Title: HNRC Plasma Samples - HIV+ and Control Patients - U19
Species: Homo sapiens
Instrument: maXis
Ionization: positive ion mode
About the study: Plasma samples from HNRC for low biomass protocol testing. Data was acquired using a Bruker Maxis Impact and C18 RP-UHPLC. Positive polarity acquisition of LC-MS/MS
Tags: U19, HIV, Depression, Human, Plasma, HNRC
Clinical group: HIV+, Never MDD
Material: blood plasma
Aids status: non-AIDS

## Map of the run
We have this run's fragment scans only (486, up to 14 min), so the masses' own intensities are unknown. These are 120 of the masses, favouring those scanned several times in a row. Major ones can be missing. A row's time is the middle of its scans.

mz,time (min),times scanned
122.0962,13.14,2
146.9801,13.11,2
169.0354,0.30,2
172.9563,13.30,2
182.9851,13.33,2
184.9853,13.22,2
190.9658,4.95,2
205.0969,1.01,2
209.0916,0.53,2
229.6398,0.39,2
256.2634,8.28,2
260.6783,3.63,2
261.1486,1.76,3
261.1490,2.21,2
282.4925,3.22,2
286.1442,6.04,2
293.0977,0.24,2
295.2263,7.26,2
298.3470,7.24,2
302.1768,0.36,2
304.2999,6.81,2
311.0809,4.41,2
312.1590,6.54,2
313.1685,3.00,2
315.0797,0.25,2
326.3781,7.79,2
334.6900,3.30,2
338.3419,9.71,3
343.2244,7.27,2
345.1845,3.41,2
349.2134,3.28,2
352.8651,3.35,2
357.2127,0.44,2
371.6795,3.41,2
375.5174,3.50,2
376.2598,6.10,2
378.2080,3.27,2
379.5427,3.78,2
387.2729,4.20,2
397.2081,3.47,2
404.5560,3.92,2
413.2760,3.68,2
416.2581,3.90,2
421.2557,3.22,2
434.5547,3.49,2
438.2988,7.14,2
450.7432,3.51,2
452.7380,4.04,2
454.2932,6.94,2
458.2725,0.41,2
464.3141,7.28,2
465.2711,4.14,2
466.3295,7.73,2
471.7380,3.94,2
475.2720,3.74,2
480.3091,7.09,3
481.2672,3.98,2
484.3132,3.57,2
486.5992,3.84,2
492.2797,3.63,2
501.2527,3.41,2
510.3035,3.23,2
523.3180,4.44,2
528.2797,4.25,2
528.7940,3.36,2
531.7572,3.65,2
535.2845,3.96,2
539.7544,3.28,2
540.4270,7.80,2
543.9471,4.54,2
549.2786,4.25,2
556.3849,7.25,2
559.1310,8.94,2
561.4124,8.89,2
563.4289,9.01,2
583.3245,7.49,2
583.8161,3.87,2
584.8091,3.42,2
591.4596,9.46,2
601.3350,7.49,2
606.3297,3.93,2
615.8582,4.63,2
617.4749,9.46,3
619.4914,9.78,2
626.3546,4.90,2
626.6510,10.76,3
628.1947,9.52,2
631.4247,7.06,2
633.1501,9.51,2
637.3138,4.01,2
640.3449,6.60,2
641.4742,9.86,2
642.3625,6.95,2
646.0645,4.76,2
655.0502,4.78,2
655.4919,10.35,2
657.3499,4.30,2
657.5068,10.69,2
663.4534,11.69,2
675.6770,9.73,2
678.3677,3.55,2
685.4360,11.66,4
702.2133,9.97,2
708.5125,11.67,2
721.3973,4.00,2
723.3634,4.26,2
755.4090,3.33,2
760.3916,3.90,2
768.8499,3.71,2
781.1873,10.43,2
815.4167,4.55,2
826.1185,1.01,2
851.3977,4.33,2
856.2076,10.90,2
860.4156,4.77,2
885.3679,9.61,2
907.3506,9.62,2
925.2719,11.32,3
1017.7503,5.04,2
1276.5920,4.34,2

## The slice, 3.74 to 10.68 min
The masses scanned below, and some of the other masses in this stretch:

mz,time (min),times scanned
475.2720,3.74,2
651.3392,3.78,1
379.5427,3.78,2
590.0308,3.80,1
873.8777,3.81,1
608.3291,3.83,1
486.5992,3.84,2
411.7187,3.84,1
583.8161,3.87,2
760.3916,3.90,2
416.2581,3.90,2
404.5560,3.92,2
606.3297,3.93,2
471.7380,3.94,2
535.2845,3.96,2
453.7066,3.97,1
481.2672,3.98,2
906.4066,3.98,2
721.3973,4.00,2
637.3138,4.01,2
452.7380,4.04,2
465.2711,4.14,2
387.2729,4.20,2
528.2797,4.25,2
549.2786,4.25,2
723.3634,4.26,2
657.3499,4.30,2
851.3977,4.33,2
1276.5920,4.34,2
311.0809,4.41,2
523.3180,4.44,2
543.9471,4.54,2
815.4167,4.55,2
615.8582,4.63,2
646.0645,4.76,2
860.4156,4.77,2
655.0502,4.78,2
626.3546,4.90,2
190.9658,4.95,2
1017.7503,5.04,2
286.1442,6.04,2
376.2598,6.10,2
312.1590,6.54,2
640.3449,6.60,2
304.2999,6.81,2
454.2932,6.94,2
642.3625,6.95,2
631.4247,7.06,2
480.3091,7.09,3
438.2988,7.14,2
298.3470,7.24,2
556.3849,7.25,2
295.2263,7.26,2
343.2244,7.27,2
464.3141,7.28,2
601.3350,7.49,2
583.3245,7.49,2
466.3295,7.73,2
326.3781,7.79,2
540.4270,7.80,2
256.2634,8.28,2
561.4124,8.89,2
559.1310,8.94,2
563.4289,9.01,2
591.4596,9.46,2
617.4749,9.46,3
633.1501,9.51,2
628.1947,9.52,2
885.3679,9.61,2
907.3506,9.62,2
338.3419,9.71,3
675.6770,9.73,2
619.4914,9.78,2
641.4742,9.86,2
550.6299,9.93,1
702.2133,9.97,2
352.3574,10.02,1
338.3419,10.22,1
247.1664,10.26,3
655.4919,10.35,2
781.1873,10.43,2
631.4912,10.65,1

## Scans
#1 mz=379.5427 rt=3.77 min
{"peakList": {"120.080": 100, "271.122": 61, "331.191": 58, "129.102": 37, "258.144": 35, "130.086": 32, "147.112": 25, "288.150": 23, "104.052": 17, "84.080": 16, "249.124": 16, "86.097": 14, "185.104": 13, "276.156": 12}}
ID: Fragments with one fitting formula: 147.112 C6H15N2O2+, 130.086 C6H12NO2+, 129.102 C6H13N2O+, 120.080 C8H10N+, 84.080 C5H10N+. Possible markers: 120.080 (phenylalanine immonium), 84.080 (lysine or pipecolate immonium). Formula: undetermined. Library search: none.

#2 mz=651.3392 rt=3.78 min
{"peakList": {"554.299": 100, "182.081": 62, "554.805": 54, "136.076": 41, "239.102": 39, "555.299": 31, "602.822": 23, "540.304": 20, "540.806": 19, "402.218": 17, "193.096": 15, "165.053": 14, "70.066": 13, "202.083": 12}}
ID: Fragments with one fitting formula: 136.076 C8H10NO+, 70.066 C4H8N+. Possible markers: 136.076 (tyrosine immonium). Formula: undetermined. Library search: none.

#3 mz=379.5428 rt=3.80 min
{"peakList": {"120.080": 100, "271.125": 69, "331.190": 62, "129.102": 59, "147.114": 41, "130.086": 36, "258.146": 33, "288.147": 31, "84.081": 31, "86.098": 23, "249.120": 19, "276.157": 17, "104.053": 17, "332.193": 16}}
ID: Fragments with one fitting formula: 130.086 C6H12NO2+, 129.102 C6H13N2O+, 120.080 C8H10N+, 84.081 C5H10N+. Possible markers: 120.080 (phenylalanine immonium), 84.081 (lysine or pipecolate immonium). Formula: undetermined. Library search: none.

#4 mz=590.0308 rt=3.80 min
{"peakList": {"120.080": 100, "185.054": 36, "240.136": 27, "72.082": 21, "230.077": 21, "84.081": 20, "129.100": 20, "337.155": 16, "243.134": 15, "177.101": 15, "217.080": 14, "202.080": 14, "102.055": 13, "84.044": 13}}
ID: Fragments with one fitting formula: 120.080 C8H10N+, 102.055 C4H8NO2+, 84.081 C5H10N+, 84.044 C4H6NO+. Possible markers: 120.080 (phenylalanine immonium), 84.081 (lysine or pipecolate immonium). Formula: undetermined. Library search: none.

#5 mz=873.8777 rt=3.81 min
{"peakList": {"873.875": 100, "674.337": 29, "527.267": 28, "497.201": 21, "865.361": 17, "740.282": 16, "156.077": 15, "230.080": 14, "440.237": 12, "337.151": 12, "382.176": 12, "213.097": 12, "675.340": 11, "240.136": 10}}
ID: Fragments with one fitting formula: 156.077 C6H10N3O2+. Formula: undetermined. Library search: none.

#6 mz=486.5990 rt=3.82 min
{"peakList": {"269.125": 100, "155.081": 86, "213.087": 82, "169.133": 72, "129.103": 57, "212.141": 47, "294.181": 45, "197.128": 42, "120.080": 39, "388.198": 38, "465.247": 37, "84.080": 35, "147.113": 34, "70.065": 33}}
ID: Fragments with one fitting formula: 169.133 C9H17N2O+, 155.081 C7H11N2O2+, 129.103 C6H13N2O+, 120.080 C8H10N+, 84.080 C5H10N+. Possible markers: 120.080 (phenylalanine immonium), 84.080 (lysine or pipecolate immonium). Formula: undetermined. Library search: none.

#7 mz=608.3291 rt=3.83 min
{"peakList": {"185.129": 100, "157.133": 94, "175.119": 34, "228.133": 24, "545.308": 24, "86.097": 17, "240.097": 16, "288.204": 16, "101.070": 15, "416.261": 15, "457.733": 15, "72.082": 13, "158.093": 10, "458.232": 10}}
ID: Fragments with one fitting formula: 157.133 C8H17N2O+, 86.097 C5H12N+. Possible markers: 86.097 (leucine or isoleucine immonium). Ranked ion formulas (unconfirmed): C29H46N5O9+, score 0.08. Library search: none.

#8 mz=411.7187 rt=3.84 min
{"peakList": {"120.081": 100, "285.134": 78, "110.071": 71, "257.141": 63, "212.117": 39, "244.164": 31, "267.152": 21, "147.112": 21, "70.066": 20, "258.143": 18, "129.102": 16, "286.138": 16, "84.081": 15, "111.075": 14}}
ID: Fragments with one fitting formula: 129.102 C6H13N2O+, 120.081 C8H10N+, 110.071 C5H8N3+, 70.066 C4H8N+. Possible markers: 120.081 (phenylalanine immonium), 110.071 (histidine immonium), 70.066 (proline immonium). Formula: undetermined. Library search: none.

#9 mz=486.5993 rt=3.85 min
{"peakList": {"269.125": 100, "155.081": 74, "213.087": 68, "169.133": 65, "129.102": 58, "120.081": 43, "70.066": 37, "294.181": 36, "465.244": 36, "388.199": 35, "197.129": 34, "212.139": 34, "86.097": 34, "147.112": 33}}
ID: Fragments with one fitting formula: 169.133 C9H17N2O+, 155.081 C7H11N2O2+, 129.102 C6H13N2O+, 120.081 C8H10N+, 86.097 C5H12N+. Possible markers: 120.081 (phenylalanine immonium), 86.097 (leucine or isoleucine immonium). Formula: undetermined. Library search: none.

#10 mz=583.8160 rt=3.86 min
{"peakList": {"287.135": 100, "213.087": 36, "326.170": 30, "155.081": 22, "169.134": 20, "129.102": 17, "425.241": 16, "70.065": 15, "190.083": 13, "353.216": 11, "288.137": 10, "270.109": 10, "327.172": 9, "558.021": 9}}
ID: Fragments with one fitting formula: 169.134 C9H17N2O+, 70.065 C4H8N+. Formula: undetermined. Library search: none.

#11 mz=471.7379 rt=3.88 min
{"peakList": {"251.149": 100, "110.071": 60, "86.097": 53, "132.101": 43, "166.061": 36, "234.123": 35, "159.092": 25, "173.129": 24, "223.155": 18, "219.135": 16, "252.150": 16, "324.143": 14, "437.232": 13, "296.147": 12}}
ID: Fragments with one fitting formula: 173.129 C8H17N2O2+, 159.092 C10H11N2+, 110.071 C5H8N3+, 86.097 C5H12N+. Possible markers: 159.092 (tryptophan immonium), 110.071 (histidine immonium), 86.097 (leucine or isoleucine immonium). Formula: undetermined. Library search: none.

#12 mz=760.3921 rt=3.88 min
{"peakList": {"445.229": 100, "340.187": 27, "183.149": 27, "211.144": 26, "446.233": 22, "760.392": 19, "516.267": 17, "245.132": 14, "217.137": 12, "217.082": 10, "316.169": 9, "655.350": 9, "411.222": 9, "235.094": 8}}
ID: Likely formula C33H57N7O11S ([M+H]+, ion C33H58N7O11S+).

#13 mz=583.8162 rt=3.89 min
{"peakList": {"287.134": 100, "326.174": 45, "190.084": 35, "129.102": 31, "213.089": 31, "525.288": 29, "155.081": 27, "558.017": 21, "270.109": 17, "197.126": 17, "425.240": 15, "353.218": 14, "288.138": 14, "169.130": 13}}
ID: Fragments with one fitting formula: 155.081 C7H11N2O2+, 129.102 C6H13N2O+. Formula: undetermined. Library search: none.

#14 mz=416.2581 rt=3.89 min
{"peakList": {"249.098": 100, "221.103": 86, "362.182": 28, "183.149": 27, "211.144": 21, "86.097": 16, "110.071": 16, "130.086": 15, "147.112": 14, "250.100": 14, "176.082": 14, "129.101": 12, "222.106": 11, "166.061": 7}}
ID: Fragments with one fitting formula: 147.112 C6H15N2O2+, 130.086 C6H12NO2+, 110.071 C5H8N3+, 86.097 C5H12N+. Possible markers: 110.071 (histidine immonium), 86.097 (leucine or isoleucine immonium). Formula: undetermined. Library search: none.

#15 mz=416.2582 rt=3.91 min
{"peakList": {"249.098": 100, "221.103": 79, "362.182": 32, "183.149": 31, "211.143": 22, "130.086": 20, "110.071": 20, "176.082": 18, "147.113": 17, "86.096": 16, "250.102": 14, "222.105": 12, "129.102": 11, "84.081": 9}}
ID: Fragments with one fitting formula: 147.113 C6H15N2O2+, 130.086 C6H12NO2+, 129.102 C6H13N2O+, 110.071 C5H8N3+, 86.096 C5H12N+. Possible markers: 110.071 (histidine immonium), 86.096 (leucine or isoleucine immonium). Formula: undetermined. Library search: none.

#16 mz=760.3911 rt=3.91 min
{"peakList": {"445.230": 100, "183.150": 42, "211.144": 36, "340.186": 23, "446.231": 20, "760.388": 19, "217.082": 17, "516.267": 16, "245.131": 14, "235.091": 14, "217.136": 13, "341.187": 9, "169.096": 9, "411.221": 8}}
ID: Likely formula C33H57N7O11S ([M+H]+, ion C33H58N7O11S+). Class: Polypeptides.

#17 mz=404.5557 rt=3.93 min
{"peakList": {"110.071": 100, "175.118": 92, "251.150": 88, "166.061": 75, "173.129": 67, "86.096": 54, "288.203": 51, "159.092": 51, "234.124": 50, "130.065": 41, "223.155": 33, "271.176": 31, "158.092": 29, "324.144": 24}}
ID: Fragments with one fitting formula: 173.129 C8H17N2O2+, 159.092 C10H11N2+, 130.065 C9H8N+, 110.071 C5H8N3+, 86.096 C5H12N+. Possible markers: 159.092 (tryptophan immonium), 130.065 (indole methylene), 110.071 (histidine immonium). Formula: undetermined. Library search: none.

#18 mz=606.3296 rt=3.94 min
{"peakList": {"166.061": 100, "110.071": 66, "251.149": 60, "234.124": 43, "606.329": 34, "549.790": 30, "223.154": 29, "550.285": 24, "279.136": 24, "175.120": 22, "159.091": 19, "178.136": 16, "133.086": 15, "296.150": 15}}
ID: Fragments with one fitting formula: 159.091 C10H11N2+, 133.086 C6H13O3+, 110.071 C5H8N3+. Possible markers: 159.091 (tryptophan immonium), 133.086 (polyethylene glycol unit), 110.071 (histidine immonium). Formula: undetermined. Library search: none.

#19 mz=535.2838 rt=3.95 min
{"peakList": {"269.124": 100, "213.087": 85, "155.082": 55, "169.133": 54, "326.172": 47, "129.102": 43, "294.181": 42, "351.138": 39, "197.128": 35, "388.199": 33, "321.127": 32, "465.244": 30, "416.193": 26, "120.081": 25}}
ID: Fragments with one fitting formula: 169.133 C9H17N2O+, 155.082 C7H11N2O2+, 129.102 C6H13N2O+, 120.081 C8H10N+. Possible markers: 120.081 (phenylalanine immonium). Formula: undetermined. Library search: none.

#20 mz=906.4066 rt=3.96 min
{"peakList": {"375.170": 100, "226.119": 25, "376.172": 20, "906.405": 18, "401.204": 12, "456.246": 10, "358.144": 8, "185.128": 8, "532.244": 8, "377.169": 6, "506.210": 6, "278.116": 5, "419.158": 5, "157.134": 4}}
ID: Tentatively CSCCC(NC(=O)C(CCC(N)=O)NC(=O)C1CCCN1C(=O)C(CCSC)NC(=O)C(CC(=O)O)NC(=O)C(NC(=O)C(CC(C)C)NC(=O)C(C)N)C(C)O)C(=O)O or a related isomer (C37H63N9O13S2, [M+H]+).
Ranked candidates for C37H63N9O13S2 [M+H]+:
- 0.40 CSCCC(NC(=O)C(CCC(N)=O)NC(=O)C1CCCN1C(=O)C(CCSC)NC(=O)C(CC(=O)O)NC(=O)C(NC(=O)C(CC(C)C)NC(=O)C(C)N)C(C)O)C(=O)O
- 0.03 CSCCC(NC(=O)C(CCC(N)=O)NC(=O)C1CCCN1C(=O)C(CCSC)NC(=O)C(CC(=O)O)NC(=O)C(NC(=O)C(C)NC(=O)C(N)CC(C)C)C(C)O)C(=O)O (in silico)
- 0.57 none of these

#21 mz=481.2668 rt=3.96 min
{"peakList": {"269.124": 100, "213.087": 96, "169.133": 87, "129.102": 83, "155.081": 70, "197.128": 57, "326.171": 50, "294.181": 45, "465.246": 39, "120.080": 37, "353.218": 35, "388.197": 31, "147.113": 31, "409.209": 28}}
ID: Fragments with one fitting formula: 169.133 C9H17N2O+, 155.081 C7H11N2O2+, 147.113 C6H15N2O2+, 129.102 C6H13N2O+, 120.080 C8H10N+. Possible markers: 120.080 (phenylalanine immonium). Formula: undetermined. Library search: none.

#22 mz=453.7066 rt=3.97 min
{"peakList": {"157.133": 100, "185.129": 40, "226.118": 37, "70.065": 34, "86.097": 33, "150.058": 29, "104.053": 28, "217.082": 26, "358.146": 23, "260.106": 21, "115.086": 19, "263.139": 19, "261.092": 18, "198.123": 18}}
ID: Fragments with one fitting formula: 157.133 C8H17N2O+, 115.086 C5H11N2O+, 86.097 C5H12N+, 70.065 C4H8N+. Possible markers: 86.097 (leucine or isoleucine immonium), 70.065 (proline immonium). Formula: undetermined. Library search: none.

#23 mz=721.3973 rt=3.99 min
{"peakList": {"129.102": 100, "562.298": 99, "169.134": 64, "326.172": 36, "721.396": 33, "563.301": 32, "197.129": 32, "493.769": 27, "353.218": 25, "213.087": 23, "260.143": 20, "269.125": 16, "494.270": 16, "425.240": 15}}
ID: Fragments with one fitting formula: 169.134 C9H17N2O+, 129.102 C6H13N2O+. Formula: undetermined. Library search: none.

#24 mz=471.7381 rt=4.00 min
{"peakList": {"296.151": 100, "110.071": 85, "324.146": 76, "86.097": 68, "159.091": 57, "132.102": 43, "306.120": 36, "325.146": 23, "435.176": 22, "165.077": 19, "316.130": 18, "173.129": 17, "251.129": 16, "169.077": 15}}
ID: Fragments with one fitting formula: 173.129 C8H17N2O2+, 159.091 C10H11N2+, 132.102 C6H14NO2+, 110.071 C5H8N3+, 86.097 C5H12N+. Possible markers: 159.091 (tryptophan immonium), 110.071 (histidine immonium), 86.097 (leucine or isoleucine immonium). Formula: undetermined. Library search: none.

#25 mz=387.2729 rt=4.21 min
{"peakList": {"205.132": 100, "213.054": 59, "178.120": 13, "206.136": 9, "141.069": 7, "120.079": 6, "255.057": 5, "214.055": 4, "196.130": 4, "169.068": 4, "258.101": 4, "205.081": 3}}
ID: Composition C20H36N4NaO2+; not identified further. This scan alone may not settle the call.

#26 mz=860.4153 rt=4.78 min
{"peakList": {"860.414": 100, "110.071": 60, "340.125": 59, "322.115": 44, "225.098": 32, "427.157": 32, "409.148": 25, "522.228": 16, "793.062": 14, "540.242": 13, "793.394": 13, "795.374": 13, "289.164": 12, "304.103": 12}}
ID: Fragments with one fitting formula: 110.071 C5H8N3+. Possible markers: 110.071 (histidine immonium). Formula: undetermined. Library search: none.

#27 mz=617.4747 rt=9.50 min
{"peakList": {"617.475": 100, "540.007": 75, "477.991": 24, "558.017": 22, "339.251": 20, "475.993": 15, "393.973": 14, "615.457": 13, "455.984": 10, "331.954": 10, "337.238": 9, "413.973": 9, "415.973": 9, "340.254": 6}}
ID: Best ion formula, uncertain: C36H66NaO6+. This scan alone may not settle the call. Some main peaks are unassigned, so the spectrum may be mixed.

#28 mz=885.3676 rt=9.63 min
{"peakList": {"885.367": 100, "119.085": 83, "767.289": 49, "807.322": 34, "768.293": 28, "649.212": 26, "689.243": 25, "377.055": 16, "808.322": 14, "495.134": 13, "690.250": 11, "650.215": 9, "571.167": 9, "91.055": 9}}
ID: Neutral losses: C6H6 to 807.322. Fragments with one fitting formula: 119.085 C9H11+, 91.055 C7H7+. Formula: undetermined. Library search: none.

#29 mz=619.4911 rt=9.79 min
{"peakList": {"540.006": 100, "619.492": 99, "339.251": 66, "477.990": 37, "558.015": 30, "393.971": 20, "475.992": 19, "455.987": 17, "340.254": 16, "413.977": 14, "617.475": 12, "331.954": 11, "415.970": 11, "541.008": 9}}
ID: Best ion formula, uncertain: C36H68NaO6+. This ion alone may not settle the call. Some main peaks are unassigned, so the spectrum may be mixed.

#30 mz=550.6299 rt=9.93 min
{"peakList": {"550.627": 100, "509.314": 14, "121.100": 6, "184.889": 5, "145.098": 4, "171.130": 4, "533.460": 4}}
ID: Best ion formula, uncertain: C38H80N+. This scan alone may not settle the call.

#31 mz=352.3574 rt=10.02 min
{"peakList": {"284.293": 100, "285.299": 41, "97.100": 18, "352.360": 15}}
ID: Neutral losses: C5H8 to 284.293. Best ion formula, uncertain: C23H46NO+.

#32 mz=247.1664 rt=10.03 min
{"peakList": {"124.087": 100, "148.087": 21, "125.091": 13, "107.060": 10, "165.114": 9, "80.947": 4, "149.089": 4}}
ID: Best ion formula, uncertain: C12H19N6+.

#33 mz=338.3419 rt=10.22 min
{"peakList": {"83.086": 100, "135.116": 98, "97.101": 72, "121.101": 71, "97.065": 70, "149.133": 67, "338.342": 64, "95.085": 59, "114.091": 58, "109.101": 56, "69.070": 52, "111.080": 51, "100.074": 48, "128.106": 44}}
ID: Likely formula C22H43NO ([M+H]+, ion C22H44NO+).

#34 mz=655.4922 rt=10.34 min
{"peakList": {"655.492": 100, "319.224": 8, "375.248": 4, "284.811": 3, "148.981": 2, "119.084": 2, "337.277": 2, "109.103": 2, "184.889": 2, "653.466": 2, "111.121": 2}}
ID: Best ion formula, uncertain: C39H68NaO6+.

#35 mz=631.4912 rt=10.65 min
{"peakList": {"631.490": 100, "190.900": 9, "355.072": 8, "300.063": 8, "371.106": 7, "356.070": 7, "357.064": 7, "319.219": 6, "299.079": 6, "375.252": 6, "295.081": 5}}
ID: Best ion formula, uncertain: C37H68NaO6+.

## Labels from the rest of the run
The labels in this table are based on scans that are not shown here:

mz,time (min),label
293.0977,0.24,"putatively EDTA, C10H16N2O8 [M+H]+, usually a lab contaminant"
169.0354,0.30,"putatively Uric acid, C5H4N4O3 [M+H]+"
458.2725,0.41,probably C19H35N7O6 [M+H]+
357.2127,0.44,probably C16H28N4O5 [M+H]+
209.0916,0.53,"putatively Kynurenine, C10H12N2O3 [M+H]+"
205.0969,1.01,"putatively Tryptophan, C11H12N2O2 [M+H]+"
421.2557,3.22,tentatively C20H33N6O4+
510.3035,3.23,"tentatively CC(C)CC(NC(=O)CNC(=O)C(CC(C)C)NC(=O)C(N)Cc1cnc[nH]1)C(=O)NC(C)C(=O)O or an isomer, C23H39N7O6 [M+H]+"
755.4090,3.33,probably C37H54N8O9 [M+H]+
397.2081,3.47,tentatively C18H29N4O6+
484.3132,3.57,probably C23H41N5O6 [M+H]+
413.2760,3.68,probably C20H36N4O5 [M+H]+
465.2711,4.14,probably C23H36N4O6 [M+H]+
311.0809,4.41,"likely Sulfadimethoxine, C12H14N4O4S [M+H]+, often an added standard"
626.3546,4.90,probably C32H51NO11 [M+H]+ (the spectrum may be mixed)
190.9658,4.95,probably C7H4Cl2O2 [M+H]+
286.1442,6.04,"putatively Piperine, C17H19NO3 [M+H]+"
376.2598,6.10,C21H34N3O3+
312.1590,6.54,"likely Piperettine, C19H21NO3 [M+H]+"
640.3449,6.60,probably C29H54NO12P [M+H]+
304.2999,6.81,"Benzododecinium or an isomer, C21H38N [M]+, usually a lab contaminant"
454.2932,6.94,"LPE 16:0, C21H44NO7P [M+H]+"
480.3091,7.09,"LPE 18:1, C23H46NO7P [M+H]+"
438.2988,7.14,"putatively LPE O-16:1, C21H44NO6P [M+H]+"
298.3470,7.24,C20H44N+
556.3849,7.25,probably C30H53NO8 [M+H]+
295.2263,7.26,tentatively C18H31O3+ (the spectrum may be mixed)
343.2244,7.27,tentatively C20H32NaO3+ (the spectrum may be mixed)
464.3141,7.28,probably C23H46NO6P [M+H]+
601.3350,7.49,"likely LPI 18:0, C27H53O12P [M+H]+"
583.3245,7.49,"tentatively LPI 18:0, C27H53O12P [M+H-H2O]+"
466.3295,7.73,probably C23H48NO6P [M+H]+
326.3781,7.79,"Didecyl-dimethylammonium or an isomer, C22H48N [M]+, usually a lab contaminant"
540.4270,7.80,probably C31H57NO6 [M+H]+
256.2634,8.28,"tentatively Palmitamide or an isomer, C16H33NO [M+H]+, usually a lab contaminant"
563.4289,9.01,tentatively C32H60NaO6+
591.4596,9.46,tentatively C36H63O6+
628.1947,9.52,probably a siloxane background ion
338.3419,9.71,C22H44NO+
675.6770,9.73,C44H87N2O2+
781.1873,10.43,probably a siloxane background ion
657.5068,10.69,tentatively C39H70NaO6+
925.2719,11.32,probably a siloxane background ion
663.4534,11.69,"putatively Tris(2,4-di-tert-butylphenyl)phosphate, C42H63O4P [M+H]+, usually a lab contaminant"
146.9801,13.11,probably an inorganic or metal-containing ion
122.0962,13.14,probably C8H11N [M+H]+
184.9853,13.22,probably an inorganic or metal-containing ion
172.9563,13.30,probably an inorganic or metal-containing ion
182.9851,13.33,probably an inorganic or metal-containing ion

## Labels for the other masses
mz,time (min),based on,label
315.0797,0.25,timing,"probably [M+Na]+ of the molecule that gives 293.0977 (putatively EDTA), usually a lab contaminant"
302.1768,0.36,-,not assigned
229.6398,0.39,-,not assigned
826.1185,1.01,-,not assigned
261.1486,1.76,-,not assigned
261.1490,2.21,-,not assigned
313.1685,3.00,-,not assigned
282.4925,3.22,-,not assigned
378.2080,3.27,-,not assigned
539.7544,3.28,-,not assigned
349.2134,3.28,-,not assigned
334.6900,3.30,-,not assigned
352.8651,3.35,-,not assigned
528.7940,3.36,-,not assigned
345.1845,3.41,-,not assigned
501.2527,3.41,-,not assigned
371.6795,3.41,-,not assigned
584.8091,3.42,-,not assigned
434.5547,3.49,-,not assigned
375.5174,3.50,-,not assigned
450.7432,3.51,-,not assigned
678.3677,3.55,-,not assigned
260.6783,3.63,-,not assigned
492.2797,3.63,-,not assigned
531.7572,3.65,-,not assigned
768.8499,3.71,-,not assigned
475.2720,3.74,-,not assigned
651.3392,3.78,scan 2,not assigned
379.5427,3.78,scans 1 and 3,not assigned
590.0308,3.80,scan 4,not assigned
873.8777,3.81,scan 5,not assigned
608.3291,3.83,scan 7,not assigned
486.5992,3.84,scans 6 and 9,not assigned
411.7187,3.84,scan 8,not assigned
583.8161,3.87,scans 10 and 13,not assigned
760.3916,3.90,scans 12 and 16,probably C33H57N7O11S [M+H]+
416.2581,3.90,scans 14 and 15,not assigned
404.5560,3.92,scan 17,not assigned
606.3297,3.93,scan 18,not assigned
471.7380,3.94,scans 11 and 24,not assigned
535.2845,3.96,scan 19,not assigned
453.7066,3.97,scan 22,not assigned
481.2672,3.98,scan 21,not assigned
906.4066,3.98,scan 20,"tentatively CSCCC(NC(=O)C(CCC(N)=O)NC(=O)C1CCCN1C(=O)C(CCSC)NC(=O)C(CC(=O)O)NC(=O)C(NC(=O)C(CC(C)C)NC(=O)C(C)N)C(C)O)C(=O)O or an isomer, C37H63N9O13S2 [M+H]+"
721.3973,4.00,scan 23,not assigned
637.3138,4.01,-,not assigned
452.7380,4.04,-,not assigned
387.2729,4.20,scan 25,probably C20H36N4NaO2+
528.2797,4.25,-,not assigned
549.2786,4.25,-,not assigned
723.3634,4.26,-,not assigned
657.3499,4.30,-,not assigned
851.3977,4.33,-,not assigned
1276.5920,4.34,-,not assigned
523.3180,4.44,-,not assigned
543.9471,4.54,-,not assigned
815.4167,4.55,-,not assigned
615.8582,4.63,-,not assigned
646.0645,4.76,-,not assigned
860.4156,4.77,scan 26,not assigned
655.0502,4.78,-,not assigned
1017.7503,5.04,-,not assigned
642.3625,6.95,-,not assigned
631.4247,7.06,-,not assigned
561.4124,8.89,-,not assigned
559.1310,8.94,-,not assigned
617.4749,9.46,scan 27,tentatively C36H66NaO6+ (the spectrum may be mixed)
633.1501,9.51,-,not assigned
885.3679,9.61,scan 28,not assigned
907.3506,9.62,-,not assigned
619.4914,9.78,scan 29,tentatively C36H68NaO6+ (the spectrum may be mixed)
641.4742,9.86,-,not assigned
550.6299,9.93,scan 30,tentatively C38H80N+
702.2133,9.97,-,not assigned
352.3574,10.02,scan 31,tentatively C23H46NO+
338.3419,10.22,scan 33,probably C22H43NO [M+H]+
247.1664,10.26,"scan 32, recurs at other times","tentatively C12H19N6+ (perhaps background, or a peak's tail)"
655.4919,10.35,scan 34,tentatively C39H68NaO6+
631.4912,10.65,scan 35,tentatively C37H68NaO6+
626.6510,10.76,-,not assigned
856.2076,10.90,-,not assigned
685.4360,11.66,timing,"probably [M+Na]+ of the molecule that gives 663.4534 (putatively Tris(2,4-di-tert-butylphenyl)phosphate), usually a lab contaminant"
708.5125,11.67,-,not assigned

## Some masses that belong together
- At 0.24 min, 2 masses probably come from one molecule, putatively EDTA (C10H16N2O8), usually a lab contaminant: 293.0977 [M+H]+ and 315.0797 [M+Na]+.
- At 11.69 min, 2 masses probably come from one molecule, putatively Tris(2,4-di-tert-butylphenyl)phosphate (C42H63O4P), usually a lab contaminant: 663.4534 [M+H]+ and 685.4360 [M+Na]+.